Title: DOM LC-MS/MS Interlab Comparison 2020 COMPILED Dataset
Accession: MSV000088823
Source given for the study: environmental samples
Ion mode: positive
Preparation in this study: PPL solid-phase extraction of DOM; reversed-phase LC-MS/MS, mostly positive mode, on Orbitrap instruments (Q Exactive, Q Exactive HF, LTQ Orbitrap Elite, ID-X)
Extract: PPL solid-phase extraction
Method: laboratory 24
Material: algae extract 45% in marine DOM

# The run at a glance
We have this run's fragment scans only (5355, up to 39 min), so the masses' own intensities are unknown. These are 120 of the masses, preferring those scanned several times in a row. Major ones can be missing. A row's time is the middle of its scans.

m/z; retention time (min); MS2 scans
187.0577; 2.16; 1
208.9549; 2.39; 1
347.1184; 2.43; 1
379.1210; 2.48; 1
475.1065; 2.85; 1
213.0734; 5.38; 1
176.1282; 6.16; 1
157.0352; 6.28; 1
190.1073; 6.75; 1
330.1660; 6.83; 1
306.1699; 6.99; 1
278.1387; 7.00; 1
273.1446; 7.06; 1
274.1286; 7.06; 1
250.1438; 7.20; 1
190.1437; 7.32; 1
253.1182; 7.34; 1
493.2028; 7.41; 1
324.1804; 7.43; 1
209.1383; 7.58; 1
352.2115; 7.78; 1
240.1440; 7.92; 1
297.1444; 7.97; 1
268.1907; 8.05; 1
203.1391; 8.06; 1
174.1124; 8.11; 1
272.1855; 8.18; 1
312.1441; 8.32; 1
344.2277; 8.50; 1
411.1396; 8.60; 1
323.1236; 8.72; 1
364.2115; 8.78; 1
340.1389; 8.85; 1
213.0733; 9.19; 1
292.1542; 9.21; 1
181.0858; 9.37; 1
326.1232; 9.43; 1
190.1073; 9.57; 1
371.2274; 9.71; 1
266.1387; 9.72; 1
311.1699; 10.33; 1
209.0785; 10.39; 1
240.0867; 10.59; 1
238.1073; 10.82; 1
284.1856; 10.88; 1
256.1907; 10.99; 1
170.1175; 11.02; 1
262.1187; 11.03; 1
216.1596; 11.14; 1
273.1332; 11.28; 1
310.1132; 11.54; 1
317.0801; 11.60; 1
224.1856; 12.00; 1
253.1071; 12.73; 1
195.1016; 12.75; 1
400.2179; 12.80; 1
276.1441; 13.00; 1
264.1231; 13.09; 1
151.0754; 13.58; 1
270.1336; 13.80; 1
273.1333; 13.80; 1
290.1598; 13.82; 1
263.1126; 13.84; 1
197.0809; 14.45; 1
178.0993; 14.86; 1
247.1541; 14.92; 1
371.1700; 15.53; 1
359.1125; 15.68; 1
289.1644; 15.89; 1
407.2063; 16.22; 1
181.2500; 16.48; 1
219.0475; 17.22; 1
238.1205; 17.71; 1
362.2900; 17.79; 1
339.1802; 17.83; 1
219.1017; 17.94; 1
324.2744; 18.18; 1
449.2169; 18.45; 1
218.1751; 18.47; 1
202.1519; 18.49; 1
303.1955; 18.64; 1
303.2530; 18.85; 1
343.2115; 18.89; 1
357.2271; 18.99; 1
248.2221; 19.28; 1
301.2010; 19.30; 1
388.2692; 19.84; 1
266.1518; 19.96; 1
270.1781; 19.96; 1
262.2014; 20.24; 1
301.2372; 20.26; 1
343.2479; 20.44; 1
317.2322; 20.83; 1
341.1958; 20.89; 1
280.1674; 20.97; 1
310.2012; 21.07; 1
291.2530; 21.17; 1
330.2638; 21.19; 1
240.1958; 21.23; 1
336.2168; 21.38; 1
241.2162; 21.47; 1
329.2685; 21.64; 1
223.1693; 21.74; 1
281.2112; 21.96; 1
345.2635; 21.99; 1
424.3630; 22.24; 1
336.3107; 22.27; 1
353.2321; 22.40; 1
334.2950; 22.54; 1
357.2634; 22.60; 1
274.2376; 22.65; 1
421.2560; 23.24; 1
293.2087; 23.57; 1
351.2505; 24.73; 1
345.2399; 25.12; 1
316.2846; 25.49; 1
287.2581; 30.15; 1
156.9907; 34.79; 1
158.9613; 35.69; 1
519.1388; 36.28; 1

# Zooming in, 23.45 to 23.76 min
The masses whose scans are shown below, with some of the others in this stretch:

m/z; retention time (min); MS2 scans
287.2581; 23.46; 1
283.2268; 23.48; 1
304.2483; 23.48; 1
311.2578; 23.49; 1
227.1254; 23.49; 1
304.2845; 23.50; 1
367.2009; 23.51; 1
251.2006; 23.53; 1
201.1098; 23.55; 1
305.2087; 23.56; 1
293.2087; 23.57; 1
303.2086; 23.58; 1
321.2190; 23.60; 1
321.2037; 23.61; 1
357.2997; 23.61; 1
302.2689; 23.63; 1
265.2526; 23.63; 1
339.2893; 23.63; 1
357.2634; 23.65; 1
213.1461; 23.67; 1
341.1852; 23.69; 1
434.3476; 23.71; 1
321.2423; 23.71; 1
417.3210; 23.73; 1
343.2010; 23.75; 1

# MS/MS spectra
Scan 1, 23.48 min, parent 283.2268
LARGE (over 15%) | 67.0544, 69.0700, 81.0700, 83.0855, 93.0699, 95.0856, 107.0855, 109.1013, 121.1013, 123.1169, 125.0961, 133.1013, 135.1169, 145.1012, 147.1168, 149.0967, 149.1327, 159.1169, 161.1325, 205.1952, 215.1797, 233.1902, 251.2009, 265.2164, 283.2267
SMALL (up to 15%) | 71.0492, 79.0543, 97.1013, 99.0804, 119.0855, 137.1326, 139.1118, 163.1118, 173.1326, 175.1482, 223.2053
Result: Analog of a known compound (O=C(O)CCCCCCCCCCC(=O)CCCCC(=O)O); mass difference -31.9898, -O2. Formula C17H30O3, [M+H]+. Treat the relationship as a lead only.
Fragment ions:
283.2267 precursor
265.2164 C17H29O2+
251.2009 C16H27O2+
233.1902 C16H25O+
215.1797 C16H23+
149.1327 C11H17+
147.1168 C11H15+
145.1012 C11H13+
137.1326 C10H17+
135.1169 C10H15+
133.1013 C10H13+
123.1169 C9H15+
121.1013 C9H13+
119.0855 C9H11+
109.1013 C8H13+
107.0855 C8H11+
97.1013 C7H13+
95.0856 C7H11+
93.0699 C7H9+
83.0855 C6H11+
81.0700 C6H9+
79.0543 C6H7+
69.0700 C5H9+
67.0544 C5H7+

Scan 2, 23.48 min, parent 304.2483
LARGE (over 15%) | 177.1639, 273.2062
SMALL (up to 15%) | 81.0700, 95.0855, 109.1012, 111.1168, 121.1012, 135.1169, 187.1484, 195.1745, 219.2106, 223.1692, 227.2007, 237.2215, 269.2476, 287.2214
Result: Composition C16H34NO4+; not identified further.
Fragment ions:
287.2214 C16H31O4+
273.2062 C15H29O4+
227.2007 C14H27O2+
195.1745 C13H23O+
187.1484 C14H19+
177.1639 C13H21+
121.1012 C9H13+
95.0855 C7H11+

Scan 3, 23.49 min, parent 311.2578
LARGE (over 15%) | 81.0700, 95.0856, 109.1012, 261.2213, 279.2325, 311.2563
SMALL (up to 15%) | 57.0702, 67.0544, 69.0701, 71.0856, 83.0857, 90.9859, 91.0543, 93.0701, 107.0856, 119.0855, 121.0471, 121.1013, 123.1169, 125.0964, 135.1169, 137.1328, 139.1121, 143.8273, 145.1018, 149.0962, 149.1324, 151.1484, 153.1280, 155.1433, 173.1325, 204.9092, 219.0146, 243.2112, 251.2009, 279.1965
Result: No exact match. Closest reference: 8-hydroxy-8-(3-octyloxiran-2-yl)octanoic acid, CCCCCCCCC1OC1C(O)CCCCCCC(=O)O ([M+H-H2O]+ 297.2424), shifted by +14.0157 (+CH2). That gives C19H35O3+. The link is tentative.
Fragment ions:
311.2563 precursor
279.2325 C18H31O2+
261.2213 C18H29O+
243.2112 C18H27+
155.1433 C10H19O+
151.1484 C11H19+
149.1324 C11H17+
149.0962 C10H13O+
145.1018 C11H13+
139.1121 C9H15O+
137.1328 C10H17+
135.1169 C10H15+
125.0964 C8H13O+
123.1169 C9H15+
121.1013 C9H13+
119.0855 C9H11+
109.1012 C8H13+
107.0856 C8H11+
95.0856 C7H11+
93.0701 C7H9+
83.0857 C6H11+
81.0700 C6H9+
71.0856 C5H11+
69.0701 C5H9+
67.0544 C5H7+
57.0702 C4H9+

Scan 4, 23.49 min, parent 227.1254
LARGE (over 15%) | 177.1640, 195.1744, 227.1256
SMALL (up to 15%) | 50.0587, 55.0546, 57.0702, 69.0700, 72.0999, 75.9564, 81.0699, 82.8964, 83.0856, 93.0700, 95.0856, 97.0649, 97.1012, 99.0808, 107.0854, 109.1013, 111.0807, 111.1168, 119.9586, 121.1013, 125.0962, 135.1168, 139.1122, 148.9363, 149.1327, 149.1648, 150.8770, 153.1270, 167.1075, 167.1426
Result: C10H20NaO4+; most likely C10H20O4 as [M+Na]+. No structure assigned.
Fragment ions:
227.1256 precursor
167.1075 C10H15O2+
153.1270 C10H17O+
139.1122 C9H15O+
135.1168 C10H15+
125.0962 C8H13O+
121.1013 C9H13+
111.1168 C8H15+
111.0807 C7H11O+
109.1013 C8H13+
107.0854 C8H11+
99.0808 C6H11O+
97.1012 C7H13+
97.0649 C6H9O+
95.0856 C7H11+
93.0700 C7H9+
83.0856 C6H11+
81.0699 C6H9+
69.0700 C5H9+
57.0702 C4H9+
55.0546 C4H7+

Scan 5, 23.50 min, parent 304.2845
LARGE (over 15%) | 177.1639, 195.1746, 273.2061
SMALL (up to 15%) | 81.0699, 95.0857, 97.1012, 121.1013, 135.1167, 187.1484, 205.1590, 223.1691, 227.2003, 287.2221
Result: Composition C17H38NO3+; not identified further. This scan alone may not settle the call. Some main peaks are unassigned, so the spectrum may be mixed.

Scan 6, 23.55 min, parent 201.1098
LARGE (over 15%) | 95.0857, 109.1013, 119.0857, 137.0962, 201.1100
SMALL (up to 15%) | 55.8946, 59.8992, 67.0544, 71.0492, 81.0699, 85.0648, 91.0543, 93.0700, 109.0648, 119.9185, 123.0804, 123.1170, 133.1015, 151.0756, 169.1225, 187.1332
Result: Best ion formula, uncertain: C8H18NaO4+. This spectrum alone may not be enough to confirm it.
Possible structures for C8H18O4 [M+Na]+ (probability):
0.13 2-(2-(2-ethoxyethoxy)ethoxy)ethanol, COCCOCCOCCOC
0.87 something else
Fragment ions:
201.1100 precursor
123.0804 C8H11O+
109.1013 C8H13+
109.0648 C7H9O+
95.0857 C7H11+
93.0700 C7H9+
91.0543 C7H7+
85.0648 C5H9O+
81.0699 C6H9+
71.0492 C4H7O+
67.0544 C5H7+

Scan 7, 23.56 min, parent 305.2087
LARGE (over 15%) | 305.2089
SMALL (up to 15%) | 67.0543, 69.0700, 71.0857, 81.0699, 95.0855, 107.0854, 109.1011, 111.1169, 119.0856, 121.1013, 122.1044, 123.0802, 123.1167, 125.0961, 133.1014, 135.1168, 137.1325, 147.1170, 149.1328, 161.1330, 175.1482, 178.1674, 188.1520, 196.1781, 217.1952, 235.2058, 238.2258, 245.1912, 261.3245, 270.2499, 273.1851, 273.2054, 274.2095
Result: Composition C17H30NaO3+; not identified further. Another ion of the same compound would help confirm this.
Fragment ions:
305.2089 precursor
235.2058 C16H27O+
217.1952 C16H25+
175.1482 C13H19+
161.1330 C12H17+
149.1328 C11H17+
147.1170 C11H15+
137.1325 C10H17+
135.1168 C10H15+
133.1014 C10H13+
125.0961 C8H13O+
123.1167 C9H15+
123.0802 C8H11O+
121.1013 C9H13+
119.0856 C9H11+
111.1169 C8H15+
109.1011 C8H13+
107.0854 C8H11+
95.0855 C7H11+
81.0699 C6H9+
71.0857 C5H11+
69.0700 C5H9+
67.0543 C5H7+

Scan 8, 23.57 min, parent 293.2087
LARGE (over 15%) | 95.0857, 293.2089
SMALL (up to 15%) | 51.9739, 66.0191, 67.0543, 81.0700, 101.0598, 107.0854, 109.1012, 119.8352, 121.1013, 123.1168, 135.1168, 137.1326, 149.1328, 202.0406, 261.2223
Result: C16H30NaO3+; most likely C16H30O3 as [M+Na]+. No structure assigned. Another ion of the same compound would help confirm this.
Fragment ions:
293.2089 precursor
149.1328 C11H17+
137.1326 C10H17+
135.1168 C10H15+
123.1168 C9H15+
121.1013 C9H13+
109.1012 C8H13+
107.0854 C8H11+
101.0598 C5H9O2+
95.0857 C7H11+
81.0700 C6H9+
67.0543 C5H7+

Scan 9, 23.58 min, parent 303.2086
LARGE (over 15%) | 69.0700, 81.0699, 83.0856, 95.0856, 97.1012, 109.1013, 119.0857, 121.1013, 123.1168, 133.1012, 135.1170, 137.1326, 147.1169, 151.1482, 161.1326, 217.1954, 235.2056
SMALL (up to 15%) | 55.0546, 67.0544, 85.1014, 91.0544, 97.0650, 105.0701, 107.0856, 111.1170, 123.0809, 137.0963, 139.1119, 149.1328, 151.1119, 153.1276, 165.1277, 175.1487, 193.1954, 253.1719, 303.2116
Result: Composition C18H32KO+; not identified further. Another ion of the same compound would help confirm this.
Fragment ions:
303.2116 precursor
235.2056 C16H27O+
217.1954 C16H25+
193.1954 C14H25+
175.1487 C13H19+
165.1277 C11H17O+
161.1326 C12H17+
153.1276 C10H17O+
151.1482 C11H19+
151.1119 C10H15O+
149.1328 C11H17+
147.1169 C11H15+
139.1119 C9H15O+
137.1326 C10H17+
137.0963 C9H13O+
135.1170 C10H15+
133.1012 C10H13+
123.1168 C9H15+
123.0809 C8H11O+
121.1013 C9H13+
119.0857 C9H11+
111.1170 C8H15+
109.1013 C8H13+
107.0856 C8H11+
105.0701 C8H9+
97.1012 C7H13+
97.0650 C6H9O+
95.0856 C7H11+
91.0544 C7H7+
85.1014 C6H13+
83.0856 C6H11+
81.0699 C6H9+
69.0700 C5H9+
67.0544 C5H7+
55.0546 C4H7+

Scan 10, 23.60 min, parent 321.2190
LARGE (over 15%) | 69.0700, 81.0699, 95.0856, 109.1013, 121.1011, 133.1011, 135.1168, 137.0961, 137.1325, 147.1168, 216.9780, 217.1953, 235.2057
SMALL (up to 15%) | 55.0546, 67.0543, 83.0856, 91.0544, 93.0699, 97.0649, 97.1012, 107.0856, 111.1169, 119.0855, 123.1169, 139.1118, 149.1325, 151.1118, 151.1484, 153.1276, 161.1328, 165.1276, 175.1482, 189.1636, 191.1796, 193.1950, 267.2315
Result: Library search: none. Formula candidates: C16H34O4P+ 0.68; C21H30NaO+ 0.08. Top candidate: [M+H]+ of C16H33O4P. If C16H34O4P+: assigned product ions: 235.2057 C16H27O+, 217.1953 C16H25+, 193.1950 C14H25+, 191.1796 C14H23+, 189.1636 C14H21+, 175.1482 C13H19+, 165.1276 C11H17O+, 161.1328 C12H17+, 153.1276 C10H17O+, 151.1484 C11H19+, 151.1118 C10H15O+, 149.1325 C11H17+, 147.1168 C11H15+, 139.1118 C9H15O+, 137.1325 C10H17+, 137.0961 C9H13O+, 135.1168 C10H15+, 133.1011 C10H13+, 123.1169 C9H15+, 121.1011 C9H13+, 119.0855 C9H11+, 111.1169 C8H15+, 109.1013 C8H13+, 107.0856 C8H11+, 97.1012 C7H13+, 97.0649 C6H9O+, 95.0856 C7H11+, 93.0699 C7H9+, 91.0544 C7H7+, 83.0856 C6H11+, 81.0699 C6H9+, 69.0700 C5H9+, 67.0543 C5H7+, 55.0546 C4H7+.

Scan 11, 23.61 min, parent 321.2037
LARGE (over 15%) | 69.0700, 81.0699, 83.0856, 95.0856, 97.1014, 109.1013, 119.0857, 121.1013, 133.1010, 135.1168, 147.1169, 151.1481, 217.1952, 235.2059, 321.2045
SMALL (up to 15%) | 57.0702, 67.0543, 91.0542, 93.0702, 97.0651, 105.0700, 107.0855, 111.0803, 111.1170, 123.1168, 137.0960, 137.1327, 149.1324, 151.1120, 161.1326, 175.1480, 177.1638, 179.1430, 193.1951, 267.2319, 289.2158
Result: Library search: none. Formula candidates: C17H30NaO4+ 0.22. Small ions: 151.1481 C11H19+, 151.1120 C10H15O+, 149.1324 C11H17+, 137.1327 C10H17+, 137.0960 C9H13O+, 135.1168 C10H15+, 123.1168 C9H15+, 121.1013 C9H13+, 119.0857 C9H11+, 111.1170 C8H15+, 111.0803 C7H11O+, 109.1013 C8H13+, 107.0855 C8H11+, 105.0700 C8H9+, 97.1014 C7H13+, 97.0651 C6H9O+, 95.0856 C7H11+, 93.0702 C7H9+, 91.0542 C7H7+, 83.0856 C6H11+, 81.0699 C6H9+, 69.0700 C5H9+, 67.0543 C5H7+, 57.0702 C4H9+.

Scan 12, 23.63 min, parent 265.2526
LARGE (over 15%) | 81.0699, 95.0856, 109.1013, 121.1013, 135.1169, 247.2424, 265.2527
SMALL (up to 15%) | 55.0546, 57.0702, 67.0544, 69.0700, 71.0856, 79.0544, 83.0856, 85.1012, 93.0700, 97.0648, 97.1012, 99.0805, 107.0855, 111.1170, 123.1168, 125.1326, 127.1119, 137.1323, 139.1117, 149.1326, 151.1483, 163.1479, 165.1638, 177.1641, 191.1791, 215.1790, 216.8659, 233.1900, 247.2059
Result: Composition C18H33O+; not identified further.
Fragment ions:
265.2527 precursor
247.2424 C18H31+
191.1791 C14H23+
177.1641 C13H21+
165.1638 C12H21+
163.1479 C12H19+
151.1483 C11H19+
149.1326 C11H17+
139.1117 C9H15O+
137.1323 C10H17+
135.1169 C10H15+
127.1119 C8H15O+
125.1326 C9H17+
123.1168 C9H15+
121.1013 C9H13+
111.1170 C8H15+
109.1013 C8H13+
107.0855 C8H11+
99.0805 C6H11O+
97.1012 C7H13+
97.0648 C6H9O+
95.0856 C7H11+
93.0700 C7H9+
85.1012 C6H13+
83.0856 C6H11+
81.0699 C6H9+
79.0544 C6H7+
71.0856 C5H11+
69.0700 C5H9+
67.0544 C5H7+
57.0702 C4H9+
55.0546 C4H7+

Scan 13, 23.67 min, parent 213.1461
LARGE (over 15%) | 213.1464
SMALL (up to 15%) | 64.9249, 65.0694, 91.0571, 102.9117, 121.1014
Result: Composition C10H22NaO3+; not identified further. Another ion of the same compound would help confirm this.

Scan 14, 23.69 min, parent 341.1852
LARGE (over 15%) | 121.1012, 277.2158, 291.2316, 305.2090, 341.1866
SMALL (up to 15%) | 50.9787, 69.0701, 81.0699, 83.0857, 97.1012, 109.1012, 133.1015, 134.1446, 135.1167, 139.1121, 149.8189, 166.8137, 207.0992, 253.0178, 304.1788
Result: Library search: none. No formula scored well. Precursor loses HCl to 305.2090. Small ions: 139.1121 C9H15O+, 135.1167 C10H15+, 133.1015 C10H13+, 121.1012 C9H13+, 109.1012 C8H13+, 97.1012 C7H13+, 83.0857 C6H11+, 81.0699 C6H9+, 69.0701 C5H9+.

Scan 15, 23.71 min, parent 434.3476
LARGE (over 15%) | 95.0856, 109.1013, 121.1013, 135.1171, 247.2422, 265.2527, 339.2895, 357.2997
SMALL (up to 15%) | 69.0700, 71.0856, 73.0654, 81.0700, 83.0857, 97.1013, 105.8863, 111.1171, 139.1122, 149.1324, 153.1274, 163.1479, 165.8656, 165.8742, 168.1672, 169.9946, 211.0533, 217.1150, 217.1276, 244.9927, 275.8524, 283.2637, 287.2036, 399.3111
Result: C23H48NO6+; most likely C23H44O6 as [M+NH4]+. No structure assigned.
Fragment ions:
399.3111 C23H43O5+
357.2997 C21H41O4+
339.2895 C21H39O3+
283.2637 C18H35O2+
163.1479 C12H19+
153.1274 C10H17O+
149.1324 C11H17+
139.1122 C9H15O+
135.1171 C10H15+
121.1013 C9H13+
111.1171 C8H15+
109.1013 C8H13+
97.1013 C7H13+
95.0856 C7H11+
83.0857 C6H11+
81.0700 C6H9+
73.0654 C4H9O+
71.0856 C5H11+
69.0700 C5H9+

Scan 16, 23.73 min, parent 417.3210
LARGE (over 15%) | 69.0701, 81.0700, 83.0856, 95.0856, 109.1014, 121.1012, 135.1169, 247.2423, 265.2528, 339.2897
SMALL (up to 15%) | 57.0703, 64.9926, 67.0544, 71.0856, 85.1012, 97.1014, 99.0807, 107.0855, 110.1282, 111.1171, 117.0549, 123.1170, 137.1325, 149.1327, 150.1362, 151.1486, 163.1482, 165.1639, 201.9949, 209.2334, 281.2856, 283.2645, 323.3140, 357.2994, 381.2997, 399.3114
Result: Comes out with scan 15, and together they fit one molecule, C23H44O6, as [M+NH4]+ there and [M+H]+ here. The ion is then C23H45O6+.
Fragment ions:
399.3114 C23H43O5+
381.2997 C23H41O4+
357.2994 C21H41O4+
339.2897 C21H39O3+
265.2528 C18H33O+
165.1639 C12H21+
163.1482 C12H19+
151.1486 C11H19+
149.1327 C11H17+
137.1325 C10H17+
135.1169 C10H15+
123.1170 C9H15+
121.1012 C9H13+
117.0549 C5H9O3+
111.1171 C8H15+
109.1014 C8H13+
107.0855 C8H11+
99.0807 C6H11O+
97.1014 C7H13+
95.0856 C7H11+
83.0856 C6H11+
81.0700 C6H9+
71.0856 C5H11+
69.0701 C5H9+
67.0544 C5H7+
57.0703 C4H9+

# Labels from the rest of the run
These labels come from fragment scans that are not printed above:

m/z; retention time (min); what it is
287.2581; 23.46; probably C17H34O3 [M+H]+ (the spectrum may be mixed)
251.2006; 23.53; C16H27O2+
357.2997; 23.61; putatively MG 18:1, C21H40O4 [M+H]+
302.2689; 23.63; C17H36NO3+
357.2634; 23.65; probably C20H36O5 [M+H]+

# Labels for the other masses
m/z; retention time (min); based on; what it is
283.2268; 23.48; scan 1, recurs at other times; probably C17H30O3 [M+H]+ (perhaps background, or a peak's tail)
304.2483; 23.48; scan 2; C16H34NO4+
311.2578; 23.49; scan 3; C19H35O3+
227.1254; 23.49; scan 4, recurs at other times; probably C10H20O4 [M+Na]+ (perhaps background, or a peak's tail)
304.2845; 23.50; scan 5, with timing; probably [M+NH4]+ of the molecule that gives 287.2581 (C17H34O3)
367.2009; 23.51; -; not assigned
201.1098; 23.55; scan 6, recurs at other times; tentatively C8H18NaO4+ (perhaps background, or a peak's tail)
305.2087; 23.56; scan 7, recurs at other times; probably C17H30NaO3+ (perhaps background, or a peak's tail)
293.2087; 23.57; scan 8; probably C16H30O3 [M+Na]+
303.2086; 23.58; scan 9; probably C18H32KO+
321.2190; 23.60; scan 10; not assigned
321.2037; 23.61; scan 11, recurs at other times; not assigned (perhaps background, or a peak's tail)
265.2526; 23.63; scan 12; C18H33O+
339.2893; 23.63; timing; probably [M+H-H2O]+ of the molecule that gives 357.2997 (putatively MG 18:1)
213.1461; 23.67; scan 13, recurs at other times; probably C10H22NaO3+ (perhaps background, or a peak's tail)
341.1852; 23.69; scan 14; not assigned
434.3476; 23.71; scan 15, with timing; probably [M+NH4]+ of the molecule that gives 417.3210 (C23H44O6)
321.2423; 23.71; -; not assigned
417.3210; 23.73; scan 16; probably C23H44O6 [M+H]+
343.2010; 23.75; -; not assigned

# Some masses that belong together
- At 23.46 min, 2 masses probably come from one molecule, C17H34O3: 287.2581 [M+H]+ and 304.2845 [M+NH4]+.
- At 23.61 min, 2 masses probably come from one molecule, putatively MG 18:1 (C21H40O4): 357.2997 [M+H]+ and 339.2893 [M+H-H2O]+.
- At 23.73 min, 2 masses probably come from one molecule, C23H44O6: 417.3210 [M+H]+ and 434.3476 [M+NH4]+.